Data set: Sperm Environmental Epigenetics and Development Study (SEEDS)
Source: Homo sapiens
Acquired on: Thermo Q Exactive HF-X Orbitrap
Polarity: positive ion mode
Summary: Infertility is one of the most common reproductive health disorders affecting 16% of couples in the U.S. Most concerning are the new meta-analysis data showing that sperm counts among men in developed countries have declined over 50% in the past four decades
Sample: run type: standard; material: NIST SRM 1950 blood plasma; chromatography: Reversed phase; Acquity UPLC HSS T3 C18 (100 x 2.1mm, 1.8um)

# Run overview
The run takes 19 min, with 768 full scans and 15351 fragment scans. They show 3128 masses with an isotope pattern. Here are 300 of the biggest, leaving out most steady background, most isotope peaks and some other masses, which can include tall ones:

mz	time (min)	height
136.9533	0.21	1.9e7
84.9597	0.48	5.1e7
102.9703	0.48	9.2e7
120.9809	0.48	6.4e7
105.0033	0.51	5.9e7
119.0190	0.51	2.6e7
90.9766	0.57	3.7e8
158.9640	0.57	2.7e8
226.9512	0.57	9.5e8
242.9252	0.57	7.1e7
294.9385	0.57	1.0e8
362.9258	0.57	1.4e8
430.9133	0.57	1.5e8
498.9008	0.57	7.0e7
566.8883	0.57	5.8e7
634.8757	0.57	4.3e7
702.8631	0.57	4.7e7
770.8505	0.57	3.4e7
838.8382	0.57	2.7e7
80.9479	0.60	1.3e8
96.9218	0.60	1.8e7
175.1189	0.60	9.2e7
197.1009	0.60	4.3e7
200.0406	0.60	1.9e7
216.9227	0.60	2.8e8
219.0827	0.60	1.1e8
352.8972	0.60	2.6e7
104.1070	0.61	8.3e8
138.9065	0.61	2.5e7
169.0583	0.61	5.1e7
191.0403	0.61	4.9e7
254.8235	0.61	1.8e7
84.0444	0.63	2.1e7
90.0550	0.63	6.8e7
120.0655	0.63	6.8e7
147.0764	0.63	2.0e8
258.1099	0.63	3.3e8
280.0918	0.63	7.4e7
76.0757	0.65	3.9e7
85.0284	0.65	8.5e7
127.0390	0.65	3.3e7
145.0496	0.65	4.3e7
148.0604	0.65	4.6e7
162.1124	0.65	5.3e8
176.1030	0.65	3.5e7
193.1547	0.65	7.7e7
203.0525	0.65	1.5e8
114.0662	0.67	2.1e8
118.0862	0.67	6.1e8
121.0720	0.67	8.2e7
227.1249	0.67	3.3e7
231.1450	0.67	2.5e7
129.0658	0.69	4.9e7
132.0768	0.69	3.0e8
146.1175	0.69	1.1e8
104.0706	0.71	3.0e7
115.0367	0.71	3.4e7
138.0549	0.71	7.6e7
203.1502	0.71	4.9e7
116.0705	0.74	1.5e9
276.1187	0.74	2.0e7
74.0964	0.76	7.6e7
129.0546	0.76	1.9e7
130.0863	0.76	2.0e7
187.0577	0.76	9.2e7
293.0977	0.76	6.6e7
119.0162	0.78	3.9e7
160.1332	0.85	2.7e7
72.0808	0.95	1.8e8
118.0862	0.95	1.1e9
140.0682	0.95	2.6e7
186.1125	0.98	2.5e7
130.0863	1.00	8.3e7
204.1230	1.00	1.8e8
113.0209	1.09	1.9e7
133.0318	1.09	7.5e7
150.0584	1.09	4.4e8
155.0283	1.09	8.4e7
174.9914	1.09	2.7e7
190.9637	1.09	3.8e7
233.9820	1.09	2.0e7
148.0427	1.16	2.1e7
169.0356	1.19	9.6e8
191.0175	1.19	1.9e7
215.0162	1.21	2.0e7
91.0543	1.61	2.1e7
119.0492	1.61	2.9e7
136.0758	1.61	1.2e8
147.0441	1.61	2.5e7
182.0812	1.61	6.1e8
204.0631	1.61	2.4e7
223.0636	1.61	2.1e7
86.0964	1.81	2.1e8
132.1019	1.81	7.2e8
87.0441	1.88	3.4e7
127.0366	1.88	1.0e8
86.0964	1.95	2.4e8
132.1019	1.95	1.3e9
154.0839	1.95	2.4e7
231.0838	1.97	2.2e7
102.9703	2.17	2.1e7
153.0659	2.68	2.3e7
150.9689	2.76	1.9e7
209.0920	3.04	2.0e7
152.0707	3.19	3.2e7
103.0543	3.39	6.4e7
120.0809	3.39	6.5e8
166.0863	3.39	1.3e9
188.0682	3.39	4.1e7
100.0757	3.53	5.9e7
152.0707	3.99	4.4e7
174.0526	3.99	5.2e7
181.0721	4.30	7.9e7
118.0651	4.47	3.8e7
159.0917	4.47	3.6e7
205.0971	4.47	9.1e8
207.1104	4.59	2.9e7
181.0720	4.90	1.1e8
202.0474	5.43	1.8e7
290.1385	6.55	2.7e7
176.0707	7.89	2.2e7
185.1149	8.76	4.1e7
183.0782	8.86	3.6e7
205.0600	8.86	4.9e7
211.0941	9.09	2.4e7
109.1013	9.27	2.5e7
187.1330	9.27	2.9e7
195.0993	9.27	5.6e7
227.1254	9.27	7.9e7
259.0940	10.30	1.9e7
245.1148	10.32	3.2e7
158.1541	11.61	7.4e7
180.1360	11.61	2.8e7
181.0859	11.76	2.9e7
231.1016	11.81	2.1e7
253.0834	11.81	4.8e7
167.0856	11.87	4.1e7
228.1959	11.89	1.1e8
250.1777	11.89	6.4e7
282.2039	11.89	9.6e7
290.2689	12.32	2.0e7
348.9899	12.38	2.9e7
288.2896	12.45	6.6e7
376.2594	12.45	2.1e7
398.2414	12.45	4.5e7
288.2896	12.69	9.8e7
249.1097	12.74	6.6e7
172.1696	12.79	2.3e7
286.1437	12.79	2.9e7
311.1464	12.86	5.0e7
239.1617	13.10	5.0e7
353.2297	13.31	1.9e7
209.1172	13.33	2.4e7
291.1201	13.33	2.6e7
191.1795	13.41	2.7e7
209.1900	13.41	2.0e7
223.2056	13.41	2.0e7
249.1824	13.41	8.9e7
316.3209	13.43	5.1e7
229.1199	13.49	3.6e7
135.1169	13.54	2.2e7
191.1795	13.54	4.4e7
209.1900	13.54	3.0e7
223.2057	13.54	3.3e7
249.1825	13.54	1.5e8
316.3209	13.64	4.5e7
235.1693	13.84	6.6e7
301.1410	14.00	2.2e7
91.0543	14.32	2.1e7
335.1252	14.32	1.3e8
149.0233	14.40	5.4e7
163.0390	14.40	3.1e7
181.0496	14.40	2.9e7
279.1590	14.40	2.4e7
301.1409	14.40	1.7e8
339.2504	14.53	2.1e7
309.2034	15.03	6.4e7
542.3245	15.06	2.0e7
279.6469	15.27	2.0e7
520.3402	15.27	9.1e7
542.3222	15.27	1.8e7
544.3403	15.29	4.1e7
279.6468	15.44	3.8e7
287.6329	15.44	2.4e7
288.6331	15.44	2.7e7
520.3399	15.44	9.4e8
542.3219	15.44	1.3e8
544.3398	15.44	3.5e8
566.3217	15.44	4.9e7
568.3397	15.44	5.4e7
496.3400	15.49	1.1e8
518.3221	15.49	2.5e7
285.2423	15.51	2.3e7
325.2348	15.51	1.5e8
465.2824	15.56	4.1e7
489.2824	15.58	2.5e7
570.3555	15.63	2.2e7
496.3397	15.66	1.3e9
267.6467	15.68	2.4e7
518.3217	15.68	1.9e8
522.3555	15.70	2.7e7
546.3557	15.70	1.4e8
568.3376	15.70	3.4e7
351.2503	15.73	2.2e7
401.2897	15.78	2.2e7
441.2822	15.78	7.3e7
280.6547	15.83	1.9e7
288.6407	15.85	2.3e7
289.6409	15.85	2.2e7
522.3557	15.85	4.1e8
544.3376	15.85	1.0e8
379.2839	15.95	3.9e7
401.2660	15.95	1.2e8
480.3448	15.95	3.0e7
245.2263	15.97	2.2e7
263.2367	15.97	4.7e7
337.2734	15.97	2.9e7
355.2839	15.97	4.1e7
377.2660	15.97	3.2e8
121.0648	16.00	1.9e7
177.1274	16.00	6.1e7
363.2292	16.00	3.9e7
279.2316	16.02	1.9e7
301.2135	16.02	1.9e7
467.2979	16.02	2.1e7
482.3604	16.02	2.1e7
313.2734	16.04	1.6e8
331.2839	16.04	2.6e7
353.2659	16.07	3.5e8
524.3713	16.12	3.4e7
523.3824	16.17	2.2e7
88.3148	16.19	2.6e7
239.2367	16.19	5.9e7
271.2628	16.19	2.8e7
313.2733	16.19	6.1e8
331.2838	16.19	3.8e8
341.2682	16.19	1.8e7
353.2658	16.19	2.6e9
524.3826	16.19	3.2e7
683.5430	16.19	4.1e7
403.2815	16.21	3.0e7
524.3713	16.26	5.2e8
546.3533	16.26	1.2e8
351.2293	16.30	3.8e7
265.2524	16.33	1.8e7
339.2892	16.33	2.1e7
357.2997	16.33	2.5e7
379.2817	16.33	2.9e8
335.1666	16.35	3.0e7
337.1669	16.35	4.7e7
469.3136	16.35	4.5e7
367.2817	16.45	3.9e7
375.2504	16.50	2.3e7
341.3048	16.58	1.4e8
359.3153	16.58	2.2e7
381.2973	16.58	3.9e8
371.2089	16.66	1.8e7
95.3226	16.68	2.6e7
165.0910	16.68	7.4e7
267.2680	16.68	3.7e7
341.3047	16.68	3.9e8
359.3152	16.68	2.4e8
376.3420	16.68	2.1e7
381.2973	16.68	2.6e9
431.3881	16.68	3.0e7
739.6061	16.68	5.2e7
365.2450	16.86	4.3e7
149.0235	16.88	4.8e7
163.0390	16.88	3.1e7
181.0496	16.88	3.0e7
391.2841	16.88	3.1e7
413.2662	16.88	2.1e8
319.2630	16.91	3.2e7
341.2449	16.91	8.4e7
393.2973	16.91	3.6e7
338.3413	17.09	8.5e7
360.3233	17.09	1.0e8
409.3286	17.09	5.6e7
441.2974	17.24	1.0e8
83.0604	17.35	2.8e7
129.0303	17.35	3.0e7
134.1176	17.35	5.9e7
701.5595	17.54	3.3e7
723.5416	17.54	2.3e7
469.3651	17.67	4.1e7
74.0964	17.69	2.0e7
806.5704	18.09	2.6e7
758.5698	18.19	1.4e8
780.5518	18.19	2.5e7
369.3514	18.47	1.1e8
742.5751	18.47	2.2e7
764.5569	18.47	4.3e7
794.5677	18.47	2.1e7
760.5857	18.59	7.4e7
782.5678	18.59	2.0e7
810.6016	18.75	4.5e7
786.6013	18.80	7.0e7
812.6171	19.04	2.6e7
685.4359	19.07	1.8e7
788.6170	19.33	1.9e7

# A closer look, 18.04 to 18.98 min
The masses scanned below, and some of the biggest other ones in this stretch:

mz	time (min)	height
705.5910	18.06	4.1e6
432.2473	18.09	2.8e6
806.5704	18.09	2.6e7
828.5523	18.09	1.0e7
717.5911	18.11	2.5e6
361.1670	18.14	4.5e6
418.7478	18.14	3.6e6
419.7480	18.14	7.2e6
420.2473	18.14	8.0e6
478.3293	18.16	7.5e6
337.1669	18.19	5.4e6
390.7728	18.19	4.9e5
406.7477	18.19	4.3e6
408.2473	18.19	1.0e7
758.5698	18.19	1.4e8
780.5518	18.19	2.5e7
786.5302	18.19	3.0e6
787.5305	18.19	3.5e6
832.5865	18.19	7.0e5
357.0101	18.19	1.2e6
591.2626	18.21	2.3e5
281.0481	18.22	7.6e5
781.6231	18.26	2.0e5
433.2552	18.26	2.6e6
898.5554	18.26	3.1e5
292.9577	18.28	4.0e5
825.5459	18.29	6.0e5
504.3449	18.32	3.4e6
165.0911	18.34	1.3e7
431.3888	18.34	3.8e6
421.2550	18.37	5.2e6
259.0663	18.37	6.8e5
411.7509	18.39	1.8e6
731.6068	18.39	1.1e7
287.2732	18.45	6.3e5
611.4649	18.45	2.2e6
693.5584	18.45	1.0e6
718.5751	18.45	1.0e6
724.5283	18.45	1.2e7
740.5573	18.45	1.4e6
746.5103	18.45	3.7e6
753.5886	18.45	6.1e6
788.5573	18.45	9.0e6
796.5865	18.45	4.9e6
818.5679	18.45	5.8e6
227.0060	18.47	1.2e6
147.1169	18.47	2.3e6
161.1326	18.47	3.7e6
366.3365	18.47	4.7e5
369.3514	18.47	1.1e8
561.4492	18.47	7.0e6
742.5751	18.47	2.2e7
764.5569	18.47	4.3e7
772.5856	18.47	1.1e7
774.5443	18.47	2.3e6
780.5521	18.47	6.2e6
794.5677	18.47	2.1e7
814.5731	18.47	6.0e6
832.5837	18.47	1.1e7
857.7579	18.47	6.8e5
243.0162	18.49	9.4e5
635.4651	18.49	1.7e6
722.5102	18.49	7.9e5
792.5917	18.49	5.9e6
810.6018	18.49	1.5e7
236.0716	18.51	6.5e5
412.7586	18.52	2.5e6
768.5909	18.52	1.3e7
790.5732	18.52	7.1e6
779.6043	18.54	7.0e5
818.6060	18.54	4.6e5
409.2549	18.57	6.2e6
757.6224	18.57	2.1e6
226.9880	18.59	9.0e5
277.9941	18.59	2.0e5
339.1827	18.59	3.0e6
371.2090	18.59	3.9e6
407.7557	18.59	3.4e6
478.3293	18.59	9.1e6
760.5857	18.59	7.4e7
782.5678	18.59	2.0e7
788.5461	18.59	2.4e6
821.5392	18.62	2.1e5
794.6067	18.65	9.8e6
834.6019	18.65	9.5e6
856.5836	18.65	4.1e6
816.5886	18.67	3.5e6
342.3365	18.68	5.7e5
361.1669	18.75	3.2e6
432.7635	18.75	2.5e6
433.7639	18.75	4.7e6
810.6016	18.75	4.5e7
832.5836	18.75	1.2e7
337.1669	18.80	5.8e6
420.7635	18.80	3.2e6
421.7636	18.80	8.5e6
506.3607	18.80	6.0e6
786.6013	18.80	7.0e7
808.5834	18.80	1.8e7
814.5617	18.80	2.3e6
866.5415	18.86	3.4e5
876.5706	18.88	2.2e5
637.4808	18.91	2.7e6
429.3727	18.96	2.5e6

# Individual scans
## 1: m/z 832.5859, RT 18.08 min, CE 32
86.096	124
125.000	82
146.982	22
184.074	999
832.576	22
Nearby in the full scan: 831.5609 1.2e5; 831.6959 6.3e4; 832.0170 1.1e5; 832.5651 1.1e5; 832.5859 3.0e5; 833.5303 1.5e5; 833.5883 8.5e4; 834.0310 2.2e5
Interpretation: Ion C48H83NO8P+, likely [M+H]+ of C48H82NO8P; structure open.
Peaks: 832.576 C48H83NO8P+ precursor; 184.074 C5H15NO4P+; 125.000 C2H6O4P+; 86.096 C5H12N+

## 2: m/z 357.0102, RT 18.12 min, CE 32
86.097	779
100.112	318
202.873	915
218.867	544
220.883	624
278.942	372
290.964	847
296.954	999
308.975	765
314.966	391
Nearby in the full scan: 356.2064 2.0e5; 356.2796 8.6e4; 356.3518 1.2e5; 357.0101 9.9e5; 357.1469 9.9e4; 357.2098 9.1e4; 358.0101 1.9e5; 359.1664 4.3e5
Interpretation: Likely inorganic or metal-containing ion.

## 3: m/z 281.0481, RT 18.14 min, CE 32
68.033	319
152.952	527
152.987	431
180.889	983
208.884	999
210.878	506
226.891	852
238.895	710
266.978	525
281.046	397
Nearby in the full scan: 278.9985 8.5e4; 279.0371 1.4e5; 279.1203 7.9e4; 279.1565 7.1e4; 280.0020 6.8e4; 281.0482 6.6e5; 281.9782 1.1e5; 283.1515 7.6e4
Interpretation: Likely inorganic or metal-containing ion.

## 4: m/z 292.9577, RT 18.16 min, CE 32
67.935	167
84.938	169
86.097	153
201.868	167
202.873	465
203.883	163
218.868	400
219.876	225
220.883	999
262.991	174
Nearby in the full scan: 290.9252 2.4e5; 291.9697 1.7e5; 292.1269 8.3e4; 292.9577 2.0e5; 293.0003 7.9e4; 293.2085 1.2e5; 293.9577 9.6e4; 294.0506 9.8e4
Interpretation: Likely inorganic or metal-containing ion. The spectrum may be mixed.

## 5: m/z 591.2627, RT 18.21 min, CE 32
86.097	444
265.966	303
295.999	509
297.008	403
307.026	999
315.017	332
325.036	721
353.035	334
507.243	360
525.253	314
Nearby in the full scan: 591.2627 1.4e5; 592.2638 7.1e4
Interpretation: Low-mass fragments fit 86.097 C5H12N+. Often a marker: 86.097 (leucine or isoleucine immonium); isomers are possible. No confident formula. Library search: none.

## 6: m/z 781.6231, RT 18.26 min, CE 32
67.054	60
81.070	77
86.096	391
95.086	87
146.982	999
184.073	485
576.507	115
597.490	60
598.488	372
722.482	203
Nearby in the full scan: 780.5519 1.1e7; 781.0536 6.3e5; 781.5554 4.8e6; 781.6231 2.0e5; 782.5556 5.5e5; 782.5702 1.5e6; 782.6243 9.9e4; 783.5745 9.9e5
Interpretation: The ion is C45H86N2O6P+. The spectrum may be mixed.

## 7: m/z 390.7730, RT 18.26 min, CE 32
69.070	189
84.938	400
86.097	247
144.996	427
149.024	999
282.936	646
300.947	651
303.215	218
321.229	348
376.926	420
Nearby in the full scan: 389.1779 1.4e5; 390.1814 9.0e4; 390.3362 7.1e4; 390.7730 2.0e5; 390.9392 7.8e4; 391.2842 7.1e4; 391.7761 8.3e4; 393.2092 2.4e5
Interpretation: Low-mass fragments fit 86.097 C5H12N+, 69.070 C5H9+. Often a marker: 86.097 (leucine or isoleucine immonium); isomers are possible. No confident formula. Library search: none. The spectrum may be mixed.

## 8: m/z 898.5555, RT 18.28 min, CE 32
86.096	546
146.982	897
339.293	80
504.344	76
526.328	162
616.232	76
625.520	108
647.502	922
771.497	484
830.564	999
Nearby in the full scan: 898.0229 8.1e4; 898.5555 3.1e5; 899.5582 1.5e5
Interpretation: Low-mass fragments fit 86.096 C5H12N+. No confident formula. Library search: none.

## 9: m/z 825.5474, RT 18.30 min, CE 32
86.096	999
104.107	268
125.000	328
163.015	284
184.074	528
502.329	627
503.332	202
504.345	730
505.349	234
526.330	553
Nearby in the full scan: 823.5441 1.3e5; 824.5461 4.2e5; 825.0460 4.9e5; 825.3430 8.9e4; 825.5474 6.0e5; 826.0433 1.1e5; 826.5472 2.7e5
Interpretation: Low-mass fragments fit 104.107 C5H14NO+, 86.096 C5H12N+. Often a marker: 104.107 (choline); isomers are possible. No confident formula. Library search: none. The spectrum may be mixed.

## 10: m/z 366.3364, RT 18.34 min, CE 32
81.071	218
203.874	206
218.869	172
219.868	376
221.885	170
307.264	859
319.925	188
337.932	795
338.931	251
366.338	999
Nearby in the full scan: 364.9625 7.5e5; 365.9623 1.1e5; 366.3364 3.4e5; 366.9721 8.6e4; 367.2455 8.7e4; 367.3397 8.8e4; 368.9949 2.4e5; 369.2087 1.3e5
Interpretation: Ion C23H44NO2+, likely [M]+ of C23H44NO2; structure open.

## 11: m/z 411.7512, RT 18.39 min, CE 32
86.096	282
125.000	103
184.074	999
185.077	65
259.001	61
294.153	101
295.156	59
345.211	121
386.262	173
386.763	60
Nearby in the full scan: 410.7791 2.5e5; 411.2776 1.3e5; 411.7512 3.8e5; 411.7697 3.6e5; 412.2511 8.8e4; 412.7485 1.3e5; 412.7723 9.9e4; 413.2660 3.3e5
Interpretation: Low-mass fragments fit 86.096 C5H12N+. No confident formula. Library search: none. The spectrum may be mixed.

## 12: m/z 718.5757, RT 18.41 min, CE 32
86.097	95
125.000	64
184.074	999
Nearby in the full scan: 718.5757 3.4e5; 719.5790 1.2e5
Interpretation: Lipid: PC O-32:1 (C40H80NO7P, [M+H]+).
Peaks: 184.074 C5H15NO4P+; 125.000 C2H6O4P+; 86.097 C5H12N+

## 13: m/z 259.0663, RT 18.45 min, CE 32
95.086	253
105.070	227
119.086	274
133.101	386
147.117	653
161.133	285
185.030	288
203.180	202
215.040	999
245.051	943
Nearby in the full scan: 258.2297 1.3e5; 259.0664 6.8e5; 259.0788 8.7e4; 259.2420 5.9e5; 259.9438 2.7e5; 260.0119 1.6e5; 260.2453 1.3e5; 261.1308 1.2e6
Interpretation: Ranked ion formulas (unconfirmed): C11H16ClN2OS+ 0.24. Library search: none.

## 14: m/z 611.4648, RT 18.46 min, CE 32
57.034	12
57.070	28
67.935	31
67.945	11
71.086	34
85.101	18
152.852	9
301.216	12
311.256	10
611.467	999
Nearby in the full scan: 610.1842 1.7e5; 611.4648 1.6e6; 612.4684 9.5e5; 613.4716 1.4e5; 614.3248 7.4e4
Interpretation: Low-mass fragments fit 85.101 C6H13+, 71.086 C5H11+, 57.070 C4H9+, 57.034 C3H5O+. No confident formula. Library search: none.

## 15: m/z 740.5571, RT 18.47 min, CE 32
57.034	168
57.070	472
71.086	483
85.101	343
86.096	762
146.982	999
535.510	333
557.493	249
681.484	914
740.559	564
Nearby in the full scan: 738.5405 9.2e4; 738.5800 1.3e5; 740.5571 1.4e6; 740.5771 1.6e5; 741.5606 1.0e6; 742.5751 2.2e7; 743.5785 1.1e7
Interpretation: Appears at about the same time as scan 12, and the two masses fit one molecule, C40H80NO7P, as [M+H]+ there and [M+Na]+ here. Likely the lipid PC O-32:1 (C40H80NO7P, [M+Na]+).
Peaks: 740.559 C40H80NNaO7P+ precursor; 681.484 C37H71NaO7P+; 557.493 C37H65O3+; 535.510 C35H67O3+; 146.982 C2H5NaO4P+; 86.096 C5H12N+; 85.101 C6H13+; 71.086 C5H11+; 57.070 C4H9+; 57.034 C3H5O+

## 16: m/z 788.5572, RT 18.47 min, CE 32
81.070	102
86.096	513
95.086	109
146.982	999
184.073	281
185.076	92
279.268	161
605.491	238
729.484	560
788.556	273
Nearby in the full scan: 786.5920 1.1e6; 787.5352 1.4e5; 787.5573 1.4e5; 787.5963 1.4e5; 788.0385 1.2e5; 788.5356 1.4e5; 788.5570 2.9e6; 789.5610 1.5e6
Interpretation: Likely the lipid PC O-36:5 (C44H80NO7P, [M+Na]+).
Peaks: 788.556 C44H80NNaO7P+ precursor; 729.484 C41H71NaO7P+; 279.268 C19H35O+; 146.982 C2H5NaO4P+; 95.086 C7H11+; 86.096 C5H12N+; 81.070 C6H9+

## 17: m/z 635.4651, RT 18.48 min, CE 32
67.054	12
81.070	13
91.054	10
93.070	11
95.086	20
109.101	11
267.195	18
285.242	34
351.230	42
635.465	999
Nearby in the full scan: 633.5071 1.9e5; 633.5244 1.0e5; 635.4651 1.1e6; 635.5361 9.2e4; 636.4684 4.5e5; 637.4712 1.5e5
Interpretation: Ranked ion formulas (unconfirmed): C34H68O8P+ 0.88; C39H64NaO5+ 0.08. The first would be C34H67O8P as [M+H]+. If C34H68O8P+: peaks explained: 351.230 C17H36O5P+, 285.242 C17H33O3+, 267.195 C16H27O3+, 109.101 C8H13+, 95.086 C7H11+, 93.070 C7H9+, 91.054 C7H7+, 81.070 C6H9+, 67.054 C5H7+. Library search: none.

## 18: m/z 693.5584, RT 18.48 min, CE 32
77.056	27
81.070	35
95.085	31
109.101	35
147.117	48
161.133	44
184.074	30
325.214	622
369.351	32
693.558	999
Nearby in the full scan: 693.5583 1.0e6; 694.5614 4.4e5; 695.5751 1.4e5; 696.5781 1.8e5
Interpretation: Likely the lipid CE 20:5 (C47H74O2, [M+Na]+).
Peaks: 693.558 C47H74NaO2+ precursor; 369.351 C27H45+; 325.214 C20H30NaO2+; 161.133 C12H17+; 147.117 C11H15+; 109.101 C8H13+; 95.085 C7H11+; 81.070 C6H9+

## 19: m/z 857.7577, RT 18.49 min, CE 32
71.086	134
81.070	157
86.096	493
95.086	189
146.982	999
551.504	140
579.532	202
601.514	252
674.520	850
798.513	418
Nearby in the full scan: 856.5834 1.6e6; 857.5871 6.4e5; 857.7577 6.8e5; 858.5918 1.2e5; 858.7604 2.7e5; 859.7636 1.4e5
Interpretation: Low-mass fragments fit 95.086 C7H11+, 86.096 C5H12N+, 81.070 C6H9+, 71.086 C5H11+. No confident formula. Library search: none.

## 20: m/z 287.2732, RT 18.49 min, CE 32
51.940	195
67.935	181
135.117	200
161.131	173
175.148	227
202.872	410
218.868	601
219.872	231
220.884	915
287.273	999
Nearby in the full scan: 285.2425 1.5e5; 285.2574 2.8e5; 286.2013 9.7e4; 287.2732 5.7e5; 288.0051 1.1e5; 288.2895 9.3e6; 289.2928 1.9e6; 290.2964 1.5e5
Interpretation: The ion is C21H35+. A better scan would help confirm this. Some main peaks are unassigned, so the spectrum may be mixed.

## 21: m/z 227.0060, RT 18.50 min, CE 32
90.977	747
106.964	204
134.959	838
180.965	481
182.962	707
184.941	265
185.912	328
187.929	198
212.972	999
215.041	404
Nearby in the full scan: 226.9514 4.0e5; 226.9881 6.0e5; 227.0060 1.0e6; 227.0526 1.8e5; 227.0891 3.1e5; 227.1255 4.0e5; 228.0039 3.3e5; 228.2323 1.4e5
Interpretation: Likely inorganic or metal-containing ion. The spectrum may be mixed.

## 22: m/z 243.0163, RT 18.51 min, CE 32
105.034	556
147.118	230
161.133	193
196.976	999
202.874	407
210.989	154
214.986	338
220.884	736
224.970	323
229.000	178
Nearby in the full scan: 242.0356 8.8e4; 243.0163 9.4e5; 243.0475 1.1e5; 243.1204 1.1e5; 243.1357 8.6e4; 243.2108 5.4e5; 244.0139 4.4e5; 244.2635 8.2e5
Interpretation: Likely inorganic or metal-containing ion.

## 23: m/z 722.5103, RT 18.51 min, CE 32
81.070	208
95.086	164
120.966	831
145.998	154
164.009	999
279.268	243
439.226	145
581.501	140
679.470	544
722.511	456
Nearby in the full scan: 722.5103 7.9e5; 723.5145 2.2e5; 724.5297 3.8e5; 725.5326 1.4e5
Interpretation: Ion C39H74NNaO7P+, likely [M+Na]+ of C39H74NO7P; structure open.
Peaks: 722.511 C39H74NNaO7P+ precursor; 279.268 C19H35O+; 164.009 C2H8NNaO4P+; 145.998 C2H6NNaO3P+; 95.086 C7H11+; 81.070 C6H9+

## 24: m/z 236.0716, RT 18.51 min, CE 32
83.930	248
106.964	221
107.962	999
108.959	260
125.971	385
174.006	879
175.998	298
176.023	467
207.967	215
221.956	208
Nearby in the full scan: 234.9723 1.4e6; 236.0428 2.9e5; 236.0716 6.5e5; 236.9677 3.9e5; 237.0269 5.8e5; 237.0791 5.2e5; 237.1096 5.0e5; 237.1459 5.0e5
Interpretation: No confident formula. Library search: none.

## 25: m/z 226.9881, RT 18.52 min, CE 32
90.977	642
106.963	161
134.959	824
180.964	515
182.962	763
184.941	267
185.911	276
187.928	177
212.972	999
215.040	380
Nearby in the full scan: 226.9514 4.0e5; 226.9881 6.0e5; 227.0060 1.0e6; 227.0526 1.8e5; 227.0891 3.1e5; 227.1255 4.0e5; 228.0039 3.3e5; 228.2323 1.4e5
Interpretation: Likely inorganic or metal-containing ion. The spectrum may be mixed.

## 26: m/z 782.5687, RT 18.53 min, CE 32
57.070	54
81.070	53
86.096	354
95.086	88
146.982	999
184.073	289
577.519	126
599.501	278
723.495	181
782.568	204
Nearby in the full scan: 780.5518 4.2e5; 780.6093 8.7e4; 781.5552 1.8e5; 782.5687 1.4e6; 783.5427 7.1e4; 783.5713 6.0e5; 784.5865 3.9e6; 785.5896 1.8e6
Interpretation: Lipid PC 34:1 (C42H82NO8P, [M+Na]+); chains and positions are not fixed.
Peaks: 782.568 C42H82NNaO8P+ precursor; 723.495 C39H73NaO8P+; 599.501 C37H68NaO4+; 577.519 C37H69O4+; 146.982 C2H5NaO4P+; 95.086 C7H11+; 86.096 C5H12N+; 81.070 C6H9+; 57.070 C4H9+

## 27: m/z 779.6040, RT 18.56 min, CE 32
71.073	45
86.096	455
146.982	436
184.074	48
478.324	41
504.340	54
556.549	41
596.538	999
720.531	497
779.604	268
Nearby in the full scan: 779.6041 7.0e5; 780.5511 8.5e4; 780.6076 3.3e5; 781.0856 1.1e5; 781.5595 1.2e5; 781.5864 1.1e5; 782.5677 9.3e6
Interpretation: Ion C43H85N2NaO6P+, likely [M+Na]+ of C43H85N2O6P; structure open. Likely class: Sphingolipids.
Peaks: 779.604 C43H85N2NaO6P+ precursor; 720.531 C40H76NNaO6P+; 596.538 C38H71NNaO2+; 146.982 C2H5NaO4P+; 86.096 C5H12N+

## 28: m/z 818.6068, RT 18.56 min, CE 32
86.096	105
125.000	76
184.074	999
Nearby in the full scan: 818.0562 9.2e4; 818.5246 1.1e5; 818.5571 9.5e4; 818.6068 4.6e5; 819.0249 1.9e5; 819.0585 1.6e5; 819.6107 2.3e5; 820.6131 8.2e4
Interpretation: Ion C48H85NO7P+, likely [M+H]+ of C48H84NO7P; structure open.
Peaks: 184.074 C5H15NO4P+; 125.000 C2H6O4P+; 86.096 C5H12N+

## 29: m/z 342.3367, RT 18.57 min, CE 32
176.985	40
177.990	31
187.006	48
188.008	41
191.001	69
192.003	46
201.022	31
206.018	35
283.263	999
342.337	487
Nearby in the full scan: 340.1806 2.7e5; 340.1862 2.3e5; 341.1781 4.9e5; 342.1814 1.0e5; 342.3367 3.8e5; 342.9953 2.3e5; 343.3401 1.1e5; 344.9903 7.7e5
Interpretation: Ion C21H44NO2+, likely [M]+ of C21H44NO2; structure open.
Ranked candidates for C21H44NO2 [M]+: 54% hexadecanoylcholine, CCCCCCCCCCCCCCCC(=O)OCC[N+](C)(C)C; 46% not listed
Peaks: 342.337 C21H44NO2+ precursor; 283.263 C18H35O2+

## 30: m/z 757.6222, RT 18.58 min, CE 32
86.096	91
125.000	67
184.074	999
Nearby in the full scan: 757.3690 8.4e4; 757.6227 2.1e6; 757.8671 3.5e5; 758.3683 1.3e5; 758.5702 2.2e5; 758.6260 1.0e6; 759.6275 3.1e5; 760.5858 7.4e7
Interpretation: Appears at about the same time as scan 27, and together they fit one molecule, C43H85N2O6P, as [M+Na]+ there and [M+H]+ here. SM 38:2;O2, C43H85N2O6P, [M+H]+; sphingomyelin by its class-specific fragments.
Peaks: 184.074 C5H15NO4P+; 125.000 C2H6O4P+; 86.096 C5H12N+

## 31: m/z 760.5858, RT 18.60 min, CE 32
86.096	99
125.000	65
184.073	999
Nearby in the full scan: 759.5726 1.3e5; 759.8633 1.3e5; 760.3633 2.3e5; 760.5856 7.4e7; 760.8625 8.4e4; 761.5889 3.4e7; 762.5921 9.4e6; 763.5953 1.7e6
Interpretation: Appears at about the same time as scan 26, and the two masses fit one molecule, C42H82NO8P, as [M+Na]+ there and [M+H]+ here. The ion is then C42H83NO8P+.
Peaks: 184.073 C5H15NO4P+; 125.000 C2H6O4P+; 86.096 C5H12N+

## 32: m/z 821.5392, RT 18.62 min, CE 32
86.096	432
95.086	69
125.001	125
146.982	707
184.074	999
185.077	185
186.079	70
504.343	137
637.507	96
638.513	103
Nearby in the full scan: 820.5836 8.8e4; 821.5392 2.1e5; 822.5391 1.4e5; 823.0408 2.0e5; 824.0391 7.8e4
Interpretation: Low-mass fragments fit 95.086 C7H11+, 86.096 C5H12N+. No confident formula. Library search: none.

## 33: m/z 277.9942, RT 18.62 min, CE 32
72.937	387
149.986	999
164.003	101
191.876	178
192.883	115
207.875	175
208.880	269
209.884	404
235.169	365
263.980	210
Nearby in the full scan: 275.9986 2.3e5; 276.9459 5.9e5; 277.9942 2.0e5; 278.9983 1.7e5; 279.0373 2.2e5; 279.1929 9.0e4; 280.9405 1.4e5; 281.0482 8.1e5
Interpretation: Likely inorganic or metal-containing ion.

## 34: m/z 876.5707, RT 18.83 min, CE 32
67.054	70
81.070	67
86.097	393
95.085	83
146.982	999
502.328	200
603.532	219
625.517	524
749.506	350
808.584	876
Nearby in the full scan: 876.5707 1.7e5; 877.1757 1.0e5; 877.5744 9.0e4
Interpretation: Low-mass fragments fit 95.085 C7H11+, 86.097 C5H12N+, 81.070 C6H9+, 67.054 C5H7+. No confident formula. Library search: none.

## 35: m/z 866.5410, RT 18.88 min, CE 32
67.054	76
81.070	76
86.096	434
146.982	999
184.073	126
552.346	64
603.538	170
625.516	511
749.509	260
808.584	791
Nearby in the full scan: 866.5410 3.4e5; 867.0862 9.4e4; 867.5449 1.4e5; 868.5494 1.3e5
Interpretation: Low-mass fragments fit 86.096 C5H12N+, 81.070 C6H9+, 67.054 C5H7+. No confident formula. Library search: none.

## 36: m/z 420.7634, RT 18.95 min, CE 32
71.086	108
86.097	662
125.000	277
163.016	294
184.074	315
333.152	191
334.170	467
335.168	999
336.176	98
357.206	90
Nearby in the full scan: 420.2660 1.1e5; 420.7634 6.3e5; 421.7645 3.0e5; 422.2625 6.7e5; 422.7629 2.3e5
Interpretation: Low-mass fragments fit 86.097 C5H12N+, 71.086 C5H11+. No confident formula. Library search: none.

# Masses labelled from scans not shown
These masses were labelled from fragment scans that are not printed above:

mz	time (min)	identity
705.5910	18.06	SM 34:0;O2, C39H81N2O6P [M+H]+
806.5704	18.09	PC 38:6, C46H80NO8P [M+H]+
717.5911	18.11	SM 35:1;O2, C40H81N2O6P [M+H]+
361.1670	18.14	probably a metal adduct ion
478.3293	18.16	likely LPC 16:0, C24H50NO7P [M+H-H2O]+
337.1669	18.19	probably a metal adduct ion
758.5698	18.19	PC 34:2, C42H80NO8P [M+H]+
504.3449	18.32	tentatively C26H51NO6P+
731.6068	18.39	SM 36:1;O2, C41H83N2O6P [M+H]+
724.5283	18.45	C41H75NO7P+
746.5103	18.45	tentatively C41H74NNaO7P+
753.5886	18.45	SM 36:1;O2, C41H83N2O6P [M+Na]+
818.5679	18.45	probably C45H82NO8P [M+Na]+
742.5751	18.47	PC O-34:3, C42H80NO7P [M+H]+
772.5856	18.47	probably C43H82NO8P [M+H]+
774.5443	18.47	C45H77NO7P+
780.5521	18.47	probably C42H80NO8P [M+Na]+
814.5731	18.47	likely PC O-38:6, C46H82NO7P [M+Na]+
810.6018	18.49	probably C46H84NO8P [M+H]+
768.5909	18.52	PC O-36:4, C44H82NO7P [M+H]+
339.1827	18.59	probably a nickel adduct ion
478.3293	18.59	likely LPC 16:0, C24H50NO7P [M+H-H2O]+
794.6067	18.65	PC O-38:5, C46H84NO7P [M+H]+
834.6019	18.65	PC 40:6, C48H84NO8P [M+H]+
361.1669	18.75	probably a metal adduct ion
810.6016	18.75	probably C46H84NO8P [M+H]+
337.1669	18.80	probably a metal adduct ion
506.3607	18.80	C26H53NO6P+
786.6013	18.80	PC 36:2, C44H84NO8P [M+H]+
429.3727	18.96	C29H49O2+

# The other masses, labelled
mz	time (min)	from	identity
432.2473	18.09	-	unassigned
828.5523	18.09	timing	probably [M+Na]+ of the molecule that gives 806.5704 (PC 38:6)
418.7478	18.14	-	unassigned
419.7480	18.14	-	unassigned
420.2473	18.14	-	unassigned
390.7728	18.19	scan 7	unassigned
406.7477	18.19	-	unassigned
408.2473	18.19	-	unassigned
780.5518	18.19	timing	probably [M+Na]+ of the molecule that gives 758.5698 (PC 34:2)
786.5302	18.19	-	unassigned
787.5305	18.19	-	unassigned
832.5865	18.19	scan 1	probably C48H82NO8P [M+H]+
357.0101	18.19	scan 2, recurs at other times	probably an inorganic or metal-containing ion (perhaps background, or a peak's tail)
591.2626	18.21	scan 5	unassigned
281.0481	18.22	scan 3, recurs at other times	probably an inorganic or metal-containing ion (perhaps background, or a peak's tail)
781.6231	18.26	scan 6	probably C45H86N2O6P+ (the spectrum may be mixed)
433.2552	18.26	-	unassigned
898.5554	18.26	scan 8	unassigned
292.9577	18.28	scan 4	probably an inorganic or metal-containing ion
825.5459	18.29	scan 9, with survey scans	probably an isotope peak of 825.0461
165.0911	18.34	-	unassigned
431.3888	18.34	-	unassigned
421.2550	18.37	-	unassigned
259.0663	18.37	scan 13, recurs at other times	unassigned (perhaps background, or a peak's tail)
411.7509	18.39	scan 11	unassigned
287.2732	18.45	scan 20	probably C21H35+ (the spectrum may be mixed)
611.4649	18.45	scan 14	unassigned
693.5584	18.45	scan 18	likely CE 20:5, C47H74O2 [M+Na]+
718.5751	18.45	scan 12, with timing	probably [M+H]+ of the molecule that gives 740.5573 (likely PC O-32:1)
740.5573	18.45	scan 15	likely PC O-32:1, C40H80NO7P [M+Na]+
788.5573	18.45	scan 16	likely PC O-36:5, C44H80NO7P [M+Na]+
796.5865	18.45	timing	probably [M+H]+ of the molecule that gives 818.5679 (C45H82NO8P)
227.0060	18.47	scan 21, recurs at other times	probably an inorganic or metal-containing ion (perhaps background, or a peak's tail)
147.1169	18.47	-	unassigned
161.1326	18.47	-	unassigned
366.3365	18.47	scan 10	probably C23H44NO2 [M]+
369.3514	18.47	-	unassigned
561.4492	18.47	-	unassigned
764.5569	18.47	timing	probably [M+Na]+ of the molecule that gives 742.5751 (PC O-34:3)
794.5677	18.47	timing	probably [M+Na]+ of the molecule that gives 772.5856 (C43H82NO8P)
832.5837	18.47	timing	probably [M+Na]+ of the molecule that gives 810.6018 (C46H84NO8P)
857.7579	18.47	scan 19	unassigned
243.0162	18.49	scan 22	probably an inorganic or metal-containing ion
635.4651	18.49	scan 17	unassigned
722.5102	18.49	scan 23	probably C39H74NO7P [M+Na]+
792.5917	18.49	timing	probably [M+H]+ of the molecule that gives 814.5731 (likely PC O-38:6)
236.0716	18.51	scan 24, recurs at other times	unassigned (perhaps background, or a peak's tail)
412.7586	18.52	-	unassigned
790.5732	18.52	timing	probably [M+Na]+ of the molecule that gives 768.5909 (PC O-36:4)
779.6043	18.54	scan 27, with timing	probably [M+Na]+ of the molecule that gives 757.6224 (SM 38:2;O2)
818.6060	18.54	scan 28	probably C48H84NO7P [M+H]+
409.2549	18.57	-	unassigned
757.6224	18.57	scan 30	SM 38:2;O2, C43H85N2O6P [M+H]+
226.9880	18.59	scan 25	probably an inorganic or metal-containing ion
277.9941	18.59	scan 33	probably an inorganic or metal-containing ion
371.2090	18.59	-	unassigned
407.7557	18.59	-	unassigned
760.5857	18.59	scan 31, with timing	probably [M+H]+ of the molecule that gives 782.5678 (PC 34:1)
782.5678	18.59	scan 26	PC 34:1, C42H82NO8P [M+Na]+
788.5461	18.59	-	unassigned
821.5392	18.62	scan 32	unassigned
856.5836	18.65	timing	probably [M+Na]+ of the molecule that gives 834.6019 (PC 40:6)
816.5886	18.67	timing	probably [M+Na]+ of the molecule that gives 794.6067 (PC O-38:5)
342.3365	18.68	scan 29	probably C21H44NO2 [M]+
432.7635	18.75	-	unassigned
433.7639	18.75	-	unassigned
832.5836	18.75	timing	probably [M+Na]+ of the molecule that gives 810.6016 (C46H84NO8P)
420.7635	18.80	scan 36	unassigned
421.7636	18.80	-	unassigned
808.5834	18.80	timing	probably [M+Na]+ of the molecule that gives 786.6013 (PC 36:2)
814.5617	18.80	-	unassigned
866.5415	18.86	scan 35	unassigned
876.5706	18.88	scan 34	unassigned
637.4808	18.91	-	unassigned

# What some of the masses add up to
- At 18.09 min, 2 masses probably come from one molecule, PC 38:6 (C46H80NO8P): 806.5704 [M+H]+ and 828.5523 [M+Na]+.
- At 18.19 min, 2 masses probably come from one molecule, PC 34:2 (C42H80NO8P): 758.5698 [M+H]+ and 780.5518 [M+Na]+.
- At 18.45 min, 2 masses probably come from one molecule, likely PC O-32:1 (C40H80NO7P): 740.5573 [M+Na]+ and 718.5751 [M+H]+.
- At 18.45 min, 2 masses probably come from one molecule, C45H82NO8P: 818.5679 [M+Na]+ and 796.5865 [M+H]+.
- At 18.47 min, 2 masses probably come from one molecule, PC O-34:3 (C42H80NO7P): 742.5751 [M+H]+ and 764.5569 [M+Na]+.
- At 18.47 min, 2 masses probably come from one molecule, likely PC O-38:6 (C46H82NO7P): 814.5731 [M+Na]+ and 792.5917 [M+H]+.
- At 18.47 min, 2 masses probably come from one molecule, C43H82NO8P: 772.5856 [M+H]+ and 794.5677 [M+Na]+.
- At 18.49 min, 2 masses probably come from one molecule, C46H84NO8P: 810.6018 [M+H]+ and 832.5837 [M+Na]+.
- At 18.52 min, 2 masses probably come from one molecule, PC O-36:4 (C44H82NO7P): 768.5909 [M+H]+ and 790.5732 [M+Na]+.
- At 18.57 min, 2 masses probably come from one molecule, SM 38:2;O2 (C43H85N2O6P): 757.6224 [M+H]+ and 779.6043 [M+Na]+.
- At 18.59 min, 2 masses probably come from one molecule, PC 34:1 (C42H82NO8P): 782.5678 [M+Na]+ and 760.5857 [M+H]+.
- At 18.65 min, 2 masses probably come from one molecule, PC O-38:5 (C46H84NO7P): 794.6067 [M+H]+ and 816.5886 [M+Na]+.
- At 18.65 min, 2 masses probably come from one molecule, PC 40:6 (C48H84NO8P): 834.6019 [M+H]+ and 856.5836 [M+Na]+.
- At 18.75 min, 2 masses probably come from one molecule, C46H84NO8P: 810.6016 [M+H]+ and 832.5836 [M+Na]+.
- At 18.80 min, 2 masses probably come from one molecule, PC 36:2 (C44H84NO8P): 786.6013 [M+H]+ and 808.5834 [M+Na]+.